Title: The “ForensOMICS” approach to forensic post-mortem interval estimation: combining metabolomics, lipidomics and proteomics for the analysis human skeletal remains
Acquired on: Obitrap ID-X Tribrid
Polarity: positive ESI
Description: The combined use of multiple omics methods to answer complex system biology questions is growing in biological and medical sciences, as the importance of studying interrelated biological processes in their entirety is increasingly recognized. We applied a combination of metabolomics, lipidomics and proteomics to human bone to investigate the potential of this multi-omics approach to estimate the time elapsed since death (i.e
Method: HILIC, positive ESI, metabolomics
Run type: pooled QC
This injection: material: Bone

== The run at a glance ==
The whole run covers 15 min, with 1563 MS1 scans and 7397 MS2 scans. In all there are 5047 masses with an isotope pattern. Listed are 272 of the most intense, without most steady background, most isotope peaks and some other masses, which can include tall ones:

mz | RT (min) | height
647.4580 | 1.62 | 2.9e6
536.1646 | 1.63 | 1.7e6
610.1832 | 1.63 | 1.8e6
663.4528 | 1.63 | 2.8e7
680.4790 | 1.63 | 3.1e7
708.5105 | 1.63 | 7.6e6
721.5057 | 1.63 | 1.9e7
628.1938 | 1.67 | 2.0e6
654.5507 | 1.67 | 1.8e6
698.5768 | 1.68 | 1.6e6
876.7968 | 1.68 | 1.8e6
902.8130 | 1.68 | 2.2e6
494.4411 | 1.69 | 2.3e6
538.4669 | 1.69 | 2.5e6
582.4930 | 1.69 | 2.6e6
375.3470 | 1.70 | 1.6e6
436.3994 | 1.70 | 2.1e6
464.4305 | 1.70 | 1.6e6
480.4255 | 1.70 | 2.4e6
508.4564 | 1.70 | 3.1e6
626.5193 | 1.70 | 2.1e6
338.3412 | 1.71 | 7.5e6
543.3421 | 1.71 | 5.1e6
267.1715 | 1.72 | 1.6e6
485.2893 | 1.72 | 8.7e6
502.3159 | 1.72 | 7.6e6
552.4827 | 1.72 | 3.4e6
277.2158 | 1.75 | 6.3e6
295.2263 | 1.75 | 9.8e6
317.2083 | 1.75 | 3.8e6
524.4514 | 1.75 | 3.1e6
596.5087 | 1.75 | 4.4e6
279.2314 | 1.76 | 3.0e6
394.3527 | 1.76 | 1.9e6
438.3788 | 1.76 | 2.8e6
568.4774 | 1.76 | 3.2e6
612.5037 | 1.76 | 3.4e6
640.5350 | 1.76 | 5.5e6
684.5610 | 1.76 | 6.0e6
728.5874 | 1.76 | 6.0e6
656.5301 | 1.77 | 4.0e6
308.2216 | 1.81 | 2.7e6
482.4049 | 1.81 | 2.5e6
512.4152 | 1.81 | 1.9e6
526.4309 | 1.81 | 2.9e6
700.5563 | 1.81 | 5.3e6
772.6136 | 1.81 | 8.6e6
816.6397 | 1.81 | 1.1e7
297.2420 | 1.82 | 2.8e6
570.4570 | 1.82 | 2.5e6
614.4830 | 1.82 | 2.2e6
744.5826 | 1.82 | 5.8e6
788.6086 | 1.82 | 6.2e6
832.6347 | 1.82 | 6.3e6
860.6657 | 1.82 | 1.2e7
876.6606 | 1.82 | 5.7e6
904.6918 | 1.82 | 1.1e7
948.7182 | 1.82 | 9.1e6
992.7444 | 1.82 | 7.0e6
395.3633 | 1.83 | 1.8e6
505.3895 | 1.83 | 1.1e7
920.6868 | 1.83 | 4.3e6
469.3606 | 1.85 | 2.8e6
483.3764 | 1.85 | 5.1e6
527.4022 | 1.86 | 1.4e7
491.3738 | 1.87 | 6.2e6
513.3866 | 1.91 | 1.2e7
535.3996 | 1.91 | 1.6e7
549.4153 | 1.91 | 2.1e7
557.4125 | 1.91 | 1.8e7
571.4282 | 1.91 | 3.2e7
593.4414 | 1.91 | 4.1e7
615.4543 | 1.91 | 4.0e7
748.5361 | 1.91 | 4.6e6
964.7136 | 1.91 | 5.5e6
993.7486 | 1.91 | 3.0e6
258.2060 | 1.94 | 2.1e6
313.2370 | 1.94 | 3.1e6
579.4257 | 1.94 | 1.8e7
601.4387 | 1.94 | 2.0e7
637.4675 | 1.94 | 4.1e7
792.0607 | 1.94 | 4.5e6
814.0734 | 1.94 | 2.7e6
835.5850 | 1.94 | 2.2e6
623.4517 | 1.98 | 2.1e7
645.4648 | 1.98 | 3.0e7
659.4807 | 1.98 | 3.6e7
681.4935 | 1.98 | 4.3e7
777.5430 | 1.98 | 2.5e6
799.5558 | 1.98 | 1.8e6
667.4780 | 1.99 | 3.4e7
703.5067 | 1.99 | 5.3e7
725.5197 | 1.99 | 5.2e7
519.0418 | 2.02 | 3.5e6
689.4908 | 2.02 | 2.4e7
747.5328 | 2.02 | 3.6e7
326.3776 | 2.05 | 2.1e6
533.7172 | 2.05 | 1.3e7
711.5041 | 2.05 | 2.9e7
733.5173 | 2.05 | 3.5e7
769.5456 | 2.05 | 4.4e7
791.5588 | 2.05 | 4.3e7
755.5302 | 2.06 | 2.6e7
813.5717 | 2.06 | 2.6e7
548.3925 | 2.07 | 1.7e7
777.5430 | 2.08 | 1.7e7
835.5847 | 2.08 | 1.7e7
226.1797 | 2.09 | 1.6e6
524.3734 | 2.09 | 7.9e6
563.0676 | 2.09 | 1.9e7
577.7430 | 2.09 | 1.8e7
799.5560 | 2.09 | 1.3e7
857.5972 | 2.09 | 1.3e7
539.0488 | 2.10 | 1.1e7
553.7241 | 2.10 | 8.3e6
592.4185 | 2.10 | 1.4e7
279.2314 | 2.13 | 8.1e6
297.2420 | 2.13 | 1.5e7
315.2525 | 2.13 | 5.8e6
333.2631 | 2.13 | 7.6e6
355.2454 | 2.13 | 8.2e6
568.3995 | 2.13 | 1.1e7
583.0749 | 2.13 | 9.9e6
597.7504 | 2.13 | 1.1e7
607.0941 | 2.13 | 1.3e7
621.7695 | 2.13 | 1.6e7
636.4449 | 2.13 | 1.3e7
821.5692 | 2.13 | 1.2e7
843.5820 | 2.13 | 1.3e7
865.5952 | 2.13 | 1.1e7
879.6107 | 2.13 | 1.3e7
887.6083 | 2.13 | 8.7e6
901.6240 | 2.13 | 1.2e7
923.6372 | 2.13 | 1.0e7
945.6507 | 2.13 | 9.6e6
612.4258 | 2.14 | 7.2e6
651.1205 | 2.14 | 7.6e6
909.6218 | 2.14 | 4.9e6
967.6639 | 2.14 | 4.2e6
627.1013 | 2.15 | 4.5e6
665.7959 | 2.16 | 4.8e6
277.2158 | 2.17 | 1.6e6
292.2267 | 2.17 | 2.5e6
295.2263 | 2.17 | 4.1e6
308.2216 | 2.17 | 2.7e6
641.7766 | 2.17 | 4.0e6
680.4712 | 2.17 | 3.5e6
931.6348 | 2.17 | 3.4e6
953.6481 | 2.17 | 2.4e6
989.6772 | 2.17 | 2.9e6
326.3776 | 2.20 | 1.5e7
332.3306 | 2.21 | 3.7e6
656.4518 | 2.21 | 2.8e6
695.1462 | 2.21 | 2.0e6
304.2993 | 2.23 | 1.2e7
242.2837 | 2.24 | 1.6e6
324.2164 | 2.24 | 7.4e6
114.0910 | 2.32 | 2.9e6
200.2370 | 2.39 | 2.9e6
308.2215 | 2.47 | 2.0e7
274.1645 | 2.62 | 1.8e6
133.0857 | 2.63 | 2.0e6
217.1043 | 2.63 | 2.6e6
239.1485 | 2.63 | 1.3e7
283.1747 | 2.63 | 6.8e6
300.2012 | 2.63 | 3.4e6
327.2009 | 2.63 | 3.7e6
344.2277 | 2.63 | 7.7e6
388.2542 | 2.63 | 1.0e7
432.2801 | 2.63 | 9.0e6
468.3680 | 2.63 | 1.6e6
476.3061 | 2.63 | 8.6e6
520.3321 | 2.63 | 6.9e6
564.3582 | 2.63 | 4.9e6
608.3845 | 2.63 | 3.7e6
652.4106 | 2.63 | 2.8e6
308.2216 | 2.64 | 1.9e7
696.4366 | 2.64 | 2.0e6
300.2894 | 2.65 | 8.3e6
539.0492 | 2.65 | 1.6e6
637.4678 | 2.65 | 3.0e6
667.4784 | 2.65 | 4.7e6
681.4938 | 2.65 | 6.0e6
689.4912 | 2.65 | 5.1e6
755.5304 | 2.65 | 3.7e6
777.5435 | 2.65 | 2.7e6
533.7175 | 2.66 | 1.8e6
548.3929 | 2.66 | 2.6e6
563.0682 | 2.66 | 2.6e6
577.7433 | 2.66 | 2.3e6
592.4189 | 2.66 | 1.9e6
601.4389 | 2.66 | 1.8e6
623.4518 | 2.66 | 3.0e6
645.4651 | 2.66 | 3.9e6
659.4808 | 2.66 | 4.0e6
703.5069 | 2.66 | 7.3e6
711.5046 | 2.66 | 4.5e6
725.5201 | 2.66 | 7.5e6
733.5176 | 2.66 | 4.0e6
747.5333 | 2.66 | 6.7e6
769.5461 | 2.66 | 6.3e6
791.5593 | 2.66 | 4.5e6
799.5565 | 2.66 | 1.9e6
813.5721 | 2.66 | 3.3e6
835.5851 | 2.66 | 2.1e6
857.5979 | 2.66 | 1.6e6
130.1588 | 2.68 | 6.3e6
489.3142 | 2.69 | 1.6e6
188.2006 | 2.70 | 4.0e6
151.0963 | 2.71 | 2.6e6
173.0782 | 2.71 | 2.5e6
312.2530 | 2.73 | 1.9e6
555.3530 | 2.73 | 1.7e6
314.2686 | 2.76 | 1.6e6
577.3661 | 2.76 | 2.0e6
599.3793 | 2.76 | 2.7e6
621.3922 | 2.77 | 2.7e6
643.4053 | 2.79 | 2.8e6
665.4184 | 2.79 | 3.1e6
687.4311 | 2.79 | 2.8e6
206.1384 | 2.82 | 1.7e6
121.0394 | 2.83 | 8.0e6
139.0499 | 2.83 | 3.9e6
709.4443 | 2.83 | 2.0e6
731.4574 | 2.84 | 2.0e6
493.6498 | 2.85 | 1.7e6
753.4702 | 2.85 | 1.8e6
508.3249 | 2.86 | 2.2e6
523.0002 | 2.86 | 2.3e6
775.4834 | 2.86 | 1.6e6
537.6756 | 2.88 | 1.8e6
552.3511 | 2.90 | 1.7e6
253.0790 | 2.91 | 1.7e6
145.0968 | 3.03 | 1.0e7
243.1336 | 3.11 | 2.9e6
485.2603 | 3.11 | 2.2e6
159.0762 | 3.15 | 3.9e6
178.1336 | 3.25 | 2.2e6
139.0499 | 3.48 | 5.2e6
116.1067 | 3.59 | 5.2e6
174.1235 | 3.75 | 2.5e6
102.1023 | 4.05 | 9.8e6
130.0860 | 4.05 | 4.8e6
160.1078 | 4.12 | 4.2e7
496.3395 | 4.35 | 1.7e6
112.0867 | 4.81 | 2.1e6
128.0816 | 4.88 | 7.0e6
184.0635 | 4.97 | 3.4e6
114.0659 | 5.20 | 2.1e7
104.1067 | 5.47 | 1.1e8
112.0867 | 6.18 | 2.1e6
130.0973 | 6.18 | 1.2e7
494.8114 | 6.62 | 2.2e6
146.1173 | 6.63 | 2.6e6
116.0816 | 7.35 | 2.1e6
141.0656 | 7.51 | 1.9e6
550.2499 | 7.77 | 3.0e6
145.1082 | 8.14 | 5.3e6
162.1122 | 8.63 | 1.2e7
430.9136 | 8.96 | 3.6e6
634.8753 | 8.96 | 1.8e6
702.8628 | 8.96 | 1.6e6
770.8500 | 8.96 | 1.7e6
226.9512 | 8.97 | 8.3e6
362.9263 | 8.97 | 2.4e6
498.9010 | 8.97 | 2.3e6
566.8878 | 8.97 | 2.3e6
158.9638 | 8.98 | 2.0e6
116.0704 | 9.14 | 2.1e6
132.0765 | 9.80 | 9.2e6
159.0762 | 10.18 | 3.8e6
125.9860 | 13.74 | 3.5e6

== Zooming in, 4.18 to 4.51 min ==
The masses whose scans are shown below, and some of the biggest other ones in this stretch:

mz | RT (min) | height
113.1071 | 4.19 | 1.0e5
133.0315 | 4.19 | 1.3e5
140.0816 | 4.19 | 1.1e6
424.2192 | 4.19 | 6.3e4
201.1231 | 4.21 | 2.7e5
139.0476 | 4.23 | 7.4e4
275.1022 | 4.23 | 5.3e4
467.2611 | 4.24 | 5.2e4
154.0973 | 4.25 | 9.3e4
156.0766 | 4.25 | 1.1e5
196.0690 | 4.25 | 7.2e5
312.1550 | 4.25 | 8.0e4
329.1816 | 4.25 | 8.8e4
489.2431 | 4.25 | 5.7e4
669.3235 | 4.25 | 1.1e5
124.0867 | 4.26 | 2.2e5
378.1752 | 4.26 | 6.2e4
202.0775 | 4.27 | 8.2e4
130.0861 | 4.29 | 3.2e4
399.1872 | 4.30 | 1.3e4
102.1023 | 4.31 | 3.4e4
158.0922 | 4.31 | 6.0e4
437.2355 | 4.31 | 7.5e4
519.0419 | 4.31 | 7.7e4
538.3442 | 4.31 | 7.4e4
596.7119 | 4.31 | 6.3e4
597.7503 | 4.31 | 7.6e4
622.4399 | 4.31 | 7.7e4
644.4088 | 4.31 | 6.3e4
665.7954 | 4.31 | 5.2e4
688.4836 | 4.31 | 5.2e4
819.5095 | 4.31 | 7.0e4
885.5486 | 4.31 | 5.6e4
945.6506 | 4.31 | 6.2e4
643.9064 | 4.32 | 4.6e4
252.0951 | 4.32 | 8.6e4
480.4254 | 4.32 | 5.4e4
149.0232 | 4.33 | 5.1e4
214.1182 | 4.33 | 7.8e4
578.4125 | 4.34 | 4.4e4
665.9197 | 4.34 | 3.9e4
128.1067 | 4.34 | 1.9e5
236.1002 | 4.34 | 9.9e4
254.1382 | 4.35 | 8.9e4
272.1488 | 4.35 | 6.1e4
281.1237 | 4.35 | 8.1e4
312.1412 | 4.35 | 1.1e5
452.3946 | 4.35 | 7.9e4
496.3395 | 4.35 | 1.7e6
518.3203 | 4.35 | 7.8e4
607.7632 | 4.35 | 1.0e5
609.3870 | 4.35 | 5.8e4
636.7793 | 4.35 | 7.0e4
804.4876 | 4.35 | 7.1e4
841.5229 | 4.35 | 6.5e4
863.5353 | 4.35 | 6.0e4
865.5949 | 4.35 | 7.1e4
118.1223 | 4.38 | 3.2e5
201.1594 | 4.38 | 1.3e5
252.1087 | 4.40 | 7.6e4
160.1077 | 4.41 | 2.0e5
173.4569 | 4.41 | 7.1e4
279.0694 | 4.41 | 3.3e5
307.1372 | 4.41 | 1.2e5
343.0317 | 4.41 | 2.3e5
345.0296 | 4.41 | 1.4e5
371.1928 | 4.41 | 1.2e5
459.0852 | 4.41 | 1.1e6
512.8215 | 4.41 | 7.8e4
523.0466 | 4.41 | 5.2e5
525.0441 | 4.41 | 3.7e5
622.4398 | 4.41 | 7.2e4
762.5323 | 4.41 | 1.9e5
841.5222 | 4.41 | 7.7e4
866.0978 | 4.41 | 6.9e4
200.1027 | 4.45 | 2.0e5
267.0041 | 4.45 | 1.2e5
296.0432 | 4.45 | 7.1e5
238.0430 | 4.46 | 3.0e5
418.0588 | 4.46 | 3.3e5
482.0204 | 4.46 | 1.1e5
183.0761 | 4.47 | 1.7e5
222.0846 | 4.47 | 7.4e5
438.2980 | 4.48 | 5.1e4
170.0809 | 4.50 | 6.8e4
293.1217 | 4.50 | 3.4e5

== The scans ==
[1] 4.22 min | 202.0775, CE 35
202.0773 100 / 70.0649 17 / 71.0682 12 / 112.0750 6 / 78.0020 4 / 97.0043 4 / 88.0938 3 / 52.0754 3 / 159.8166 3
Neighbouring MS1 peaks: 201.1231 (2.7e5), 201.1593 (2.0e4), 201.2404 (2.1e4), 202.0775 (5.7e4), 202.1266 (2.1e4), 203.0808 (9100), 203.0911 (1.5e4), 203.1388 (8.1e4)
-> No formula scored well. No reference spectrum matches.

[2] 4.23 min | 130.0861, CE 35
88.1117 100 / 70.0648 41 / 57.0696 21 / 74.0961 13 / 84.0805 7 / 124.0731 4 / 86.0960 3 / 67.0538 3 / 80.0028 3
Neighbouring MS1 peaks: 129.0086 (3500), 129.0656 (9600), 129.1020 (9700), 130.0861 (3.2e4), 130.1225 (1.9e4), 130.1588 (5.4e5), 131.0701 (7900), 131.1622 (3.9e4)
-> C6H12NO2+; most likely C6H11NO2 as [M+H]+. No structure assigned. The spectrum may be mixed.

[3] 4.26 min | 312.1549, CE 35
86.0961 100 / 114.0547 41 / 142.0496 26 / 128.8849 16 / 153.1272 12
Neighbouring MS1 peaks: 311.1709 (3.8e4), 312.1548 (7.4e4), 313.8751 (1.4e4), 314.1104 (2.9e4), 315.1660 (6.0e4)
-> Ion formula probably C14H22N3O5+.
Peaks: 86.0961 C5H12N+ | 114.0547 C5H8NO2+ loss of C9H14N2O3 | 142.0496 C6H8NO3+ loss of C8H14N2O2 | 153.1272 C10H17O+ loss of C4H5N3O4

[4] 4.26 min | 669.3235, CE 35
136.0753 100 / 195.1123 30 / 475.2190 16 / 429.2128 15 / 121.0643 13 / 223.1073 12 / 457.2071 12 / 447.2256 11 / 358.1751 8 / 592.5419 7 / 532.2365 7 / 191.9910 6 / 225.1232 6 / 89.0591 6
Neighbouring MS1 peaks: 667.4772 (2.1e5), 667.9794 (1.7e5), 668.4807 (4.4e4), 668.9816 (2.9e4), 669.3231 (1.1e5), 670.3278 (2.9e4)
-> Ion formula probably C33H45N6O9+.
Peaks: 121.0643 C8H9O+ | 136.0753 C8H10NO+ | 195.1123 C10H15N2O2+ | 223.1073 C11H15N2O3+ | 225.1232 C11H17N2O3+ | 358.1751 C19H24N3O4+ | 429.2128 C22H29N4O5+ | 447.2256 C27H31N2O4+ | 457.2071 C23H29N4O6+
Possible structures for C33H44N6O9 [M+H]+ (probability): CC(C)CC(NC(=O)C1CCC(=O)N1)C(=O)NC(CO)C(=O)NC(Cc1ccc(O)cc1)C(=O)NCC(=O)NCCc1ccc(O)cc1 (in silico) 0.15 | other 0.85

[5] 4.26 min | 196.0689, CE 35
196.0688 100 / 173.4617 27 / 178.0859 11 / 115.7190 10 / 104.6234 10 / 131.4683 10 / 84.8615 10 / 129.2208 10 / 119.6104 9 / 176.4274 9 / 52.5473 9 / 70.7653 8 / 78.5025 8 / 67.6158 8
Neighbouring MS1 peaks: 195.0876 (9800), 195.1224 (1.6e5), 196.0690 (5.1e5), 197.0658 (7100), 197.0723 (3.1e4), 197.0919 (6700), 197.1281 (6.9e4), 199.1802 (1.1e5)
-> Ion formula probably C6H11N3NaO3+. Another ion of the same compound would help confirm this.

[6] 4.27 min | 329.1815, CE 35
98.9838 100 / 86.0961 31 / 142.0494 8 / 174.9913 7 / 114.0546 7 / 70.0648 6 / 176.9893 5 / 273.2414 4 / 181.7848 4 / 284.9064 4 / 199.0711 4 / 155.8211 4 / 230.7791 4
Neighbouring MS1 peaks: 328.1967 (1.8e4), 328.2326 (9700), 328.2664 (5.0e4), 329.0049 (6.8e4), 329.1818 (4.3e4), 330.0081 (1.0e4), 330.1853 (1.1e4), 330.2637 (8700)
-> Ion formula probably C14H25N4O5+. Another ion of the same compound would help confirm this. Much of the strong signal is not assigned to this ion. The spectrum may be mixed.

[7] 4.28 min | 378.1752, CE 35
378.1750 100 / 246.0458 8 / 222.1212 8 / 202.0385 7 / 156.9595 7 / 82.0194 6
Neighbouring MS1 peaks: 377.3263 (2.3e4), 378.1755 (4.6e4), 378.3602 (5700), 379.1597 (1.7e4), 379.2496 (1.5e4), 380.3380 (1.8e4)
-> Ion formula probably C16H28NO9+. A better scan would help confirm this.

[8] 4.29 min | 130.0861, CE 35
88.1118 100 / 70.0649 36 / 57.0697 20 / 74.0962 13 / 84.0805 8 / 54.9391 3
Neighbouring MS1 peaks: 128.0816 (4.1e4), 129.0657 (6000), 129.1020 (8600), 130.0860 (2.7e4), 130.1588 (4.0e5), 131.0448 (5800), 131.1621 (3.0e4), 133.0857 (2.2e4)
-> C6H12NO2+; most likely C6H11NO2 as [M+H]+. No structure assigned. The spectrum may be mixed.

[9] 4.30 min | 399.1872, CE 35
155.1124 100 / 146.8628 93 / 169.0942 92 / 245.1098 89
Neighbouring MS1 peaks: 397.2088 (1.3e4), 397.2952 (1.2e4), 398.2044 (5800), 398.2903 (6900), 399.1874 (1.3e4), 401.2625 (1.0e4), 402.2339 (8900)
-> Ion formula probably C17H27N4O7+. A better scan would help confirm this.

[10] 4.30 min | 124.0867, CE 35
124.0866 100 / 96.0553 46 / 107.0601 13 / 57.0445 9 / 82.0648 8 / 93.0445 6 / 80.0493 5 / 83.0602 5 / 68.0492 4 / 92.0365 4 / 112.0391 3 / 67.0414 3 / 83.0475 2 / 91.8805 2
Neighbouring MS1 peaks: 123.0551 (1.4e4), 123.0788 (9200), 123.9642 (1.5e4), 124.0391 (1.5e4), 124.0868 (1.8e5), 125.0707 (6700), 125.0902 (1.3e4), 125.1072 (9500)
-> Ion formula C6H10N3+; adduct and structure open.
Peaks: 57.0445 C2H5N2+ loss of C4H5N | 68.0492 C4H6N+ loss of C2H4N2 | 80.0493 C5H6N+ loss of CH4N2 | 82.0648 C5H8N+ loss of CH2N2 | 83.0602 C4H7N2+ loss of C2H3N | 93.0445 C5H5N2+ loss of CH5N | 96.0553 C4H6N3+ loss of C2H4 | 107.0601 C6H7N2+ loss of NH3 | 124.0866 precursor

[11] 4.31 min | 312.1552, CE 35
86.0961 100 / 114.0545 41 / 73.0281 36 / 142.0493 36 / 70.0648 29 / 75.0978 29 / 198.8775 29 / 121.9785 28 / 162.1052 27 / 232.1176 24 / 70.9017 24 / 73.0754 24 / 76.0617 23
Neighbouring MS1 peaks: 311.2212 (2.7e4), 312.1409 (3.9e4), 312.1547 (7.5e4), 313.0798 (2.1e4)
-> Ion formula probably C14H22N3O5+. A better scan would help confirm this.
Peaks: 70.0648 C4H8N+ | 73.0281 C3H5O2+ | 73.0754 C3H9N2+ | 86.0961 C5H12N+ | 114.0545 C5H8NO2+ loss of C9H14N2O3 | 142.0493 C6H8NO3+ loss of C8H14N2O2 | 232.1176 C10H18NO5+ loss of C4H4N2

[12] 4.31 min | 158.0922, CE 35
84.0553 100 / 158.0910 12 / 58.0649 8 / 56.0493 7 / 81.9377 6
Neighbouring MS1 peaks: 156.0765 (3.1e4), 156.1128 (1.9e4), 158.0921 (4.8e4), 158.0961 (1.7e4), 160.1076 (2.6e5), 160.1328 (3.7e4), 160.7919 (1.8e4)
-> C6H12N3O2+; most likely C6H11N3O2 as [M+H]+. No structure assigned.
Peaks: 56.0493 C3H6N+ loss of C3H6N2O2 | 58.0649 C3H8N+ loss of C3H4N2O2 | 84.0553 C3H6N3+ loss of C3H6O2 | 158.0910 precursor

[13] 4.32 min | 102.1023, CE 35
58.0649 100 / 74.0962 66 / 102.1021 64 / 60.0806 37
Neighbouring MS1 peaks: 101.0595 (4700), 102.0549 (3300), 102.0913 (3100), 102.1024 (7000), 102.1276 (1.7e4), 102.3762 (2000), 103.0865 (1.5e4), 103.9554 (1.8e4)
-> C4H12N3+; most likely C4H11N3 as [M+H]+. No structure assigned. The spectrum may be mixed.
Peaks: 58.0649 C3H8N+ loss of CH4N2 | 60.0806 C3H10N+ loss of CH2N2 | 102.1021 precursor

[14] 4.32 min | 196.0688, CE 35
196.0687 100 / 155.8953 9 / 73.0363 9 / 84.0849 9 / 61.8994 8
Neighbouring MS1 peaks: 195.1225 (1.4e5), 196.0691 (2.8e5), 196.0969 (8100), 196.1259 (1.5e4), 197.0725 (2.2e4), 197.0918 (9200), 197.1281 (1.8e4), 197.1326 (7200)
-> Ion formula probably C6H11N3NaO3+. Another ion of the same compound would help confirm this.

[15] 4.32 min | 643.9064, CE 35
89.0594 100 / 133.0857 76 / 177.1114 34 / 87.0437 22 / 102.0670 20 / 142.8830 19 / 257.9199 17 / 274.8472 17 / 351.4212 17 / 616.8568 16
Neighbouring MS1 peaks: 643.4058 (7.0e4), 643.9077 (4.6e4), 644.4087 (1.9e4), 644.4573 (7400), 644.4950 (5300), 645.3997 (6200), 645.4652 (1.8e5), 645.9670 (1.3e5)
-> No formula scored well. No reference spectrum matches. The spectrum may be mixed.

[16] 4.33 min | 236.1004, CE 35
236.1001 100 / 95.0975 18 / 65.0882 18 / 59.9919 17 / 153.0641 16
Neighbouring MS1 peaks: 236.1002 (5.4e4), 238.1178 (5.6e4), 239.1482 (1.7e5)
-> Ion formula probably C9H15N3NaO3+. Another ion of the same compound would help confirm this.

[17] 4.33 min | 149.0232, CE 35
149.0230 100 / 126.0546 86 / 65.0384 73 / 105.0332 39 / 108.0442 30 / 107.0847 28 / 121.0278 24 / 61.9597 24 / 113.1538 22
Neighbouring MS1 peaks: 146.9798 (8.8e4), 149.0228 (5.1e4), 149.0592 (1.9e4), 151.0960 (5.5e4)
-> Ion formula C8H5O3+; adduct and structure open.

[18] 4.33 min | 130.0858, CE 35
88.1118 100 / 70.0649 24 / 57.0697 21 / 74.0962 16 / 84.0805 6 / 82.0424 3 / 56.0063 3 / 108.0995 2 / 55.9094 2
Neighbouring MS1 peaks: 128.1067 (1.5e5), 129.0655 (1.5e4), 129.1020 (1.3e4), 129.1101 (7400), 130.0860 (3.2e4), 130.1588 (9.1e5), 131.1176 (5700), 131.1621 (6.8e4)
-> Ion formula C6H12NO2+; adduct and structure open. A better scan would help confirm this. The spectrum may be mixed.

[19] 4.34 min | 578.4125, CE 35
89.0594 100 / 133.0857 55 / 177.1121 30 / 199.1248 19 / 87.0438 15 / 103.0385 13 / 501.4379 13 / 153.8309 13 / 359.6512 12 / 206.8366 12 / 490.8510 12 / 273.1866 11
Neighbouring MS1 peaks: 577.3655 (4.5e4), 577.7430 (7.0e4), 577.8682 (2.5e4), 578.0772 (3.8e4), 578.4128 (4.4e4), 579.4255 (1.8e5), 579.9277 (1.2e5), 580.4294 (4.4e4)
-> No formula scored well. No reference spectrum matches. The spectrum may be mixed.

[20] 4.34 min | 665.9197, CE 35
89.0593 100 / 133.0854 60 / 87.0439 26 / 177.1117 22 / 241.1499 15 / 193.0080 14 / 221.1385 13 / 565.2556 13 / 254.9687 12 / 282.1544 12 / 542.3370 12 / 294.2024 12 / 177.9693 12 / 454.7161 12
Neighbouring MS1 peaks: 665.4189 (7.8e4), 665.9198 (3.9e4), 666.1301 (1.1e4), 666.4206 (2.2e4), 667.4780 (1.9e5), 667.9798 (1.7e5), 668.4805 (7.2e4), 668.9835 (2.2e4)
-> No formula scored well. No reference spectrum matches. The spectrum may be mixed.

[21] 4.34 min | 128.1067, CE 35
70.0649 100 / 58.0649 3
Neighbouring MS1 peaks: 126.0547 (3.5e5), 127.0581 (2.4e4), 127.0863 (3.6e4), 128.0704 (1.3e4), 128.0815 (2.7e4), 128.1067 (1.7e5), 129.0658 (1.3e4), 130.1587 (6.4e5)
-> C7H14NO+; most likely C7H13NO as [M+H]+. No structure assigned.
Peaks: 70.0649 C4H8N+ loss of C3H6O

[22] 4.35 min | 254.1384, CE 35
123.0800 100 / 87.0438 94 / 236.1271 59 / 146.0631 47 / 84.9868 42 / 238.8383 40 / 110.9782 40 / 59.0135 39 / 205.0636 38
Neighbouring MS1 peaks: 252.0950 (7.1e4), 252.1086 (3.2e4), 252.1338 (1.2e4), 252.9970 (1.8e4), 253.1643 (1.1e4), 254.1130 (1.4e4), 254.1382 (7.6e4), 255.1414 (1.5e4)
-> Ion formula probably C13H20NO4+.
Peaks: 59.0135 C2H3O2+ loss of C11H17NO2 | 87.0438 C4H7O2+ loss of C9H13NO2 | 123.0800 C8H11O+ loss of C5H9NO3 | 236.1271 C13H18NO3+ loss of H2O

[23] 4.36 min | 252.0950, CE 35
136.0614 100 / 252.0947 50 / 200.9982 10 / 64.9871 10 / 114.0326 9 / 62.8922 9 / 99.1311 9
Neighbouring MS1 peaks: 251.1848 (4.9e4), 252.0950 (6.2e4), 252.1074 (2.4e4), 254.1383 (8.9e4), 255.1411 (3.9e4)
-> Ion formula probably C9H15N3NaO4+. Another ion of the same compound would help confirm this.

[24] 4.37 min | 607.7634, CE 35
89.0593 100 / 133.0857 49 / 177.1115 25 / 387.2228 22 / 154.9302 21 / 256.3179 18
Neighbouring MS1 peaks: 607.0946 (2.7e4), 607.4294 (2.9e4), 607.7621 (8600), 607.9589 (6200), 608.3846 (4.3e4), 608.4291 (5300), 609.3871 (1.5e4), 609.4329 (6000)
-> No formula scored well. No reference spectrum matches. The spectrum may be mixed.

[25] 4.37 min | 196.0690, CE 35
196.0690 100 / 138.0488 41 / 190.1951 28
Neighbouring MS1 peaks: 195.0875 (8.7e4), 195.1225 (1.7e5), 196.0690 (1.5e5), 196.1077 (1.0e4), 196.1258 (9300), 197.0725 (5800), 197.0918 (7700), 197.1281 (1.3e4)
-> Ion formula probably C6H11N3NaO3+. Another ion of the same compound would help confirm this.

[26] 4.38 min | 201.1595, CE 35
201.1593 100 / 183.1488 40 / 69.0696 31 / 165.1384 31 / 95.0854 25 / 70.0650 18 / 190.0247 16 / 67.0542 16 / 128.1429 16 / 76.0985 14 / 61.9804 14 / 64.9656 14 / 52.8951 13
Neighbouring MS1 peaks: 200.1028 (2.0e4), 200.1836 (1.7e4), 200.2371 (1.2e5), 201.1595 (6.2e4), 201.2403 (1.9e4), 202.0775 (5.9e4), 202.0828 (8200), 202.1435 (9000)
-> Ion formula probably C10H21N2O2+.
Peaks: 67.0542 C5H7+ loss of C5H14N2O2 | 69.0696 C5H9+ loss of C5H12N2O2 | 70.0650 C4H8N+ loss of C6H13NO2 | 95.0854 C7H11+ loss of C3H10N2O2 | 128.1429 C8H18N+ loss of C2H3NO2 | 165.1384 C10H17N2+ loss of 2 H2O | 183.1488 C10H19N2O+ loss of H2O | 201.1593 precursor

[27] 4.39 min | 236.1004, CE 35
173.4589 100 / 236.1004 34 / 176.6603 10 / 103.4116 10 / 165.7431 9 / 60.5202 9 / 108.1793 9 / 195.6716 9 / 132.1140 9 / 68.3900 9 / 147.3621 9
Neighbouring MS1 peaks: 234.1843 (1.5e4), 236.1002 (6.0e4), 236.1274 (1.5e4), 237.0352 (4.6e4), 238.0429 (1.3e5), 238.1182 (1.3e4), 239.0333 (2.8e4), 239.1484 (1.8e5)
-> Ion formula probably C9H15N3NaO3+. Another ion of the same compound would help confirm this. Much of the strong signal is not assigned to this ion.

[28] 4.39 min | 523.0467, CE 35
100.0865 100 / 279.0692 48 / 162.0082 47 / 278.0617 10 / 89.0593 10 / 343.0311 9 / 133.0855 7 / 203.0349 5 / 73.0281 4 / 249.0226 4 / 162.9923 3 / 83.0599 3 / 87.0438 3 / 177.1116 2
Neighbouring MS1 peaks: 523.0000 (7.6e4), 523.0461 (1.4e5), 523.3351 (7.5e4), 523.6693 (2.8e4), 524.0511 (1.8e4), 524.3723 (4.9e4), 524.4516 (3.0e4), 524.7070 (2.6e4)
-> Candidate ion formulas, none certain: C12H21N4O15P2+, score 0.54. The first would be C12H20N4O15P2 as [M+H]+. Under C12H21N4O15P2+: assigned product ions: 133.0855 C6H13O3+, 100.0865 C4H10N3+, 89.0593 C4H9O2+, 73.0281 C3H5O2+. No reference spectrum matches. The spectrum may be mixed.

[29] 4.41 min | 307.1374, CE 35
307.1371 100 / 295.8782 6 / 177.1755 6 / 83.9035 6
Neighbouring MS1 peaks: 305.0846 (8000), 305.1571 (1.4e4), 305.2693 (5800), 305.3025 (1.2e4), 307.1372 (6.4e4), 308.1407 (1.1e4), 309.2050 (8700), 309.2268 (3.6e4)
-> Ion formula probably C12H20N4NaO4+. A better scan would help confirm this.

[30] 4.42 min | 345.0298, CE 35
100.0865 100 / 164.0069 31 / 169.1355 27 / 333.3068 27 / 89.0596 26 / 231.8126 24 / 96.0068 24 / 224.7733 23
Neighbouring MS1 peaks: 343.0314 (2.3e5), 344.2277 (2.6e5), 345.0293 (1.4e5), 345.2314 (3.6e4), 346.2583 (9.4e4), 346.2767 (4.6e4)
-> No formula scored well. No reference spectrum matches.

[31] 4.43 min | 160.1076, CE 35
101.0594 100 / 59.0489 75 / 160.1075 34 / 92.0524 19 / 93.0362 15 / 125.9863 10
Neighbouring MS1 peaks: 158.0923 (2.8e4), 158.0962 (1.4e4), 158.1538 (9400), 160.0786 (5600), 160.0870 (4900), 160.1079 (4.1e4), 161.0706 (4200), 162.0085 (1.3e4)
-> C6H14N3O2+; most likely C6H13N3O2 as [M+H]+. No structure assigned.
Peaks: 59.0489 C3H7O+ loss of C3H7N3O | 101.0594 C5H9O2+ loss of CH5N3 | 160.1075 precursor
Possible structures for C6H13N3O2 [M+H]+ (probability): Guanidinobutyric acid methyl ester, COC(=O)CCCNC(=N)N 0.15 | delta-guanidinovaleric acid, N=C(N)NCCCCC(=O)O 0.10 | other 0.75

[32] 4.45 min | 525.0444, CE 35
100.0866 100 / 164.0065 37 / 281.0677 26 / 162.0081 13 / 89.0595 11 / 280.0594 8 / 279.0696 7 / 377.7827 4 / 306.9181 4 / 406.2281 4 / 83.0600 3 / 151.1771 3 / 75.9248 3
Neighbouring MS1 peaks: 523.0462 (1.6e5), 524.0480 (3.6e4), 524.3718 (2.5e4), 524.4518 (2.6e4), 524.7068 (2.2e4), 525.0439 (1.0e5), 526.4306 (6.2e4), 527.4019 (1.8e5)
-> No formula scored well. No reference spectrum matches.

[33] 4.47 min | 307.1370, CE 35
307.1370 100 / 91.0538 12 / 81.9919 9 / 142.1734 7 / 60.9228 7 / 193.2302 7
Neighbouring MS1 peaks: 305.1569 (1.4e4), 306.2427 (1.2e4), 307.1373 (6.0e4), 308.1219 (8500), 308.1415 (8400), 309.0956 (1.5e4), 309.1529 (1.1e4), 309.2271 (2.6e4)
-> Ion formula probably C12H20N4NaO4+. A better scan would help confirm this.

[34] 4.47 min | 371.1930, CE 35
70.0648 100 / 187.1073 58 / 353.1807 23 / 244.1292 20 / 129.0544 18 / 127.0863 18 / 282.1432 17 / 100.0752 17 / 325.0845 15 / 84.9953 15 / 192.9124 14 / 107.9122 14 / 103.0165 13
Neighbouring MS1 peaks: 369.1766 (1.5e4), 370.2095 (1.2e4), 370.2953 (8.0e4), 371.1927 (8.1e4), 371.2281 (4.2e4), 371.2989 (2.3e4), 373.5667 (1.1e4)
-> Precursor loses H2O to 353.1807. Candidate ion formulas, none certain: C16H27N4O6+, score 0.22. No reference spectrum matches.

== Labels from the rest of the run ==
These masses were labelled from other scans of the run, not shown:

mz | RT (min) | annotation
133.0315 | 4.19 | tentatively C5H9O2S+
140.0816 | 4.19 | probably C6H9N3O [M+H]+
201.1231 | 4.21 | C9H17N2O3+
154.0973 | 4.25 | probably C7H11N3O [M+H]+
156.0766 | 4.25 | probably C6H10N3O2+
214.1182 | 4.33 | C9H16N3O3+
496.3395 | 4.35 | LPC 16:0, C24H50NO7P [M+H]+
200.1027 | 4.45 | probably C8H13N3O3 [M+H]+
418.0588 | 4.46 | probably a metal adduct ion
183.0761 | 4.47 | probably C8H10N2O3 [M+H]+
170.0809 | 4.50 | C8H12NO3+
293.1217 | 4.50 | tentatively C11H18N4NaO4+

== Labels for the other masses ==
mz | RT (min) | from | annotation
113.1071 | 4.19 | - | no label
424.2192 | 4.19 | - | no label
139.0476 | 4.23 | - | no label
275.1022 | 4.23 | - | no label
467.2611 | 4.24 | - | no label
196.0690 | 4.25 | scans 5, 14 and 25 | tentatively C6H11N3NaO3+
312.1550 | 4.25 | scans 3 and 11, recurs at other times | tentatively C14H22N3O5+ (perhaps background, or a peak's tail)
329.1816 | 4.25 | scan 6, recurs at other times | tentatively C14H25N4O5+ (the spectrum may be mixed) (perhaps background, or a peak's tail)
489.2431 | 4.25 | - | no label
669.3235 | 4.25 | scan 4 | tentatively C33H45N6O9+
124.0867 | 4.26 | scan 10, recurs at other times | C6H10N3+ (perhaps background, or a peak's tail)
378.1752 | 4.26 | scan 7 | tentatively C16H28NO9+
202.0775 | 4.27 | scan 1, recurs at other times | no label (perhaps background, or a peak's tail)
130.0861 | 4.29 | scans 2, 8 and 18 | probably C6H11NO2 [M+H]+ (the spectrum may be mixed)
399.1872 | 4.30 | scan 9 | tentatively C17H27N4O7+
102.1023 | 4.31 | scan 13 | probably C4H11N3 [M+H]+ (the spectrum may be mixed)
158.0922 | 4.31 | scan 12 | probably C6H11N3O2 [M+H]+
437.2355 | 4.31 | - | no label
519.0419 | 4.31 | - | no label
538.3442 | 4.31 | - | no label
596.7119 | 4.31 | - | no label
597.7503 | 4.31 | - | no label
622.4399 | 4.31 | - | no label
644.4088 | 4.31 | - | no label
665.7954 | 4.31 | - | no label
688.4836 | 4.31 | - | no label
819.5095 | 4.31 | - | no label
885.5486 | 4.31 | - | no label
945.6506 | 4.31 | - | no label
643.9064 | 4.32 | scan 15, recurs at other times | no label (perhaps background, or a peak's tail)
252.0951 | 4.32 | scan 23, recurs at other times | tentatively C9H15N3NaO4+ (perhaps background, or a peak's tail)
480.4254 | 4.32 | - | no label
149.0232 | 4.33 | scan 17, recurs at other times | probably C8H5O3+ (perhaps background, or a peak's tail)
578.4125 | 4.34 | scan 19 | no label
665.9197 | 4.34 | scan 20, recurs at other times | no label (perhaps background, or a peak's tail)
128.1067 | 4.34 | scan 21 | probably C7H13NO [M+H]+
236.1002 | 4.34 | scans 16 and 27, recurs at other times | tentatively C9H15N3NaO3+ (perhaps background, or a peak's tail)
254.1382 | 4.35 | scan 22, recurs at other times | tentatively C13H20NO4+ (perhaps background, or a peak's tail)
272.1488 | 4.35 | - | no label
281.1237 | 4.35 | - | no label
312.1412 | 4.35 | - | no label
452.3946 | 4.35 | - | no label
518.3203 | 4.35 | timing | probably [M+Na]+ of the molecule that gives 496.3395 (LPC 16:0)
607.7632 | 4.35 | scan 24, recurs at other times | no label (perhaps background, or a peak's tail)
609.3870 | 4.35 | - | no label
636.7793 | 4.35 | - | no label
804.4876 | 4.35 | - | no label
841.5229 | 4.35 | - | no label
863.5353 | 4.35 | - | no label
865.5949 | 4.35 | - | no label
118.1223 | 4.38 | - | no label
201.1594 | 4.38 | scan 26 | tentatively C10H21N2O2+
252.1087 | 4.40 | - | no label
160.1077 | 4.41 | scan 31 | probably C6H13N3O2 [M+H]+
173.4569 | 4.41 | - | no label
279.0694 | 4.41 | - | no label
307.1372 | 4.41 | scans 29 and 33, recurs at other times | tentatively C12H20N4NaO4+ (perhaps background, or a peak's tail)
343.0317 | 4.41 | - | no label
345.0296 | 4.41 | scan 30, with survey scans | probably an isotope peak of 343.0317
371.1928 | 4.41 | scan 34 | no label
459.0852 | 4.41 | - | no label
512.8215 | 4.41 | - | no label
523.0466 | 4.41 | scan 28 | no label
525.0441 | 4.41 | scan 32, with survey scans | probably an isotope peak of 523.0466
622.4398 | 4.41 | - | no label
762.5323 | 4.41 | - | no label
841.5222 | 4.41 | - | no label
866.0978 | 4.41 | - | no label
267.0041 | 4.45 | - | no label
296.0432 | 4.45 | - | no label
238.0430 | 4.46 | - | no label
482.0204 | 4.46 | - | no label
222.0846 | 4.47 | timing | probably [M+Na]+ of the molecule that gives 200.1027 (C8H13N3O3)
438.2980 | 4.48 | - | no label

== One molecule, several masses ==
- At 4.35 min, 2 masses probably come from one molecule, LPC 16:0 (C24H50NO7P): 496.3395 [M+H]+ and 518.3203 [M+Na]+.
- At 4.45 min, 2 masses probably come from one molecule, C8H13N3O3: 200.1027 [M+H]+ and 222.0846 [M+Na]+.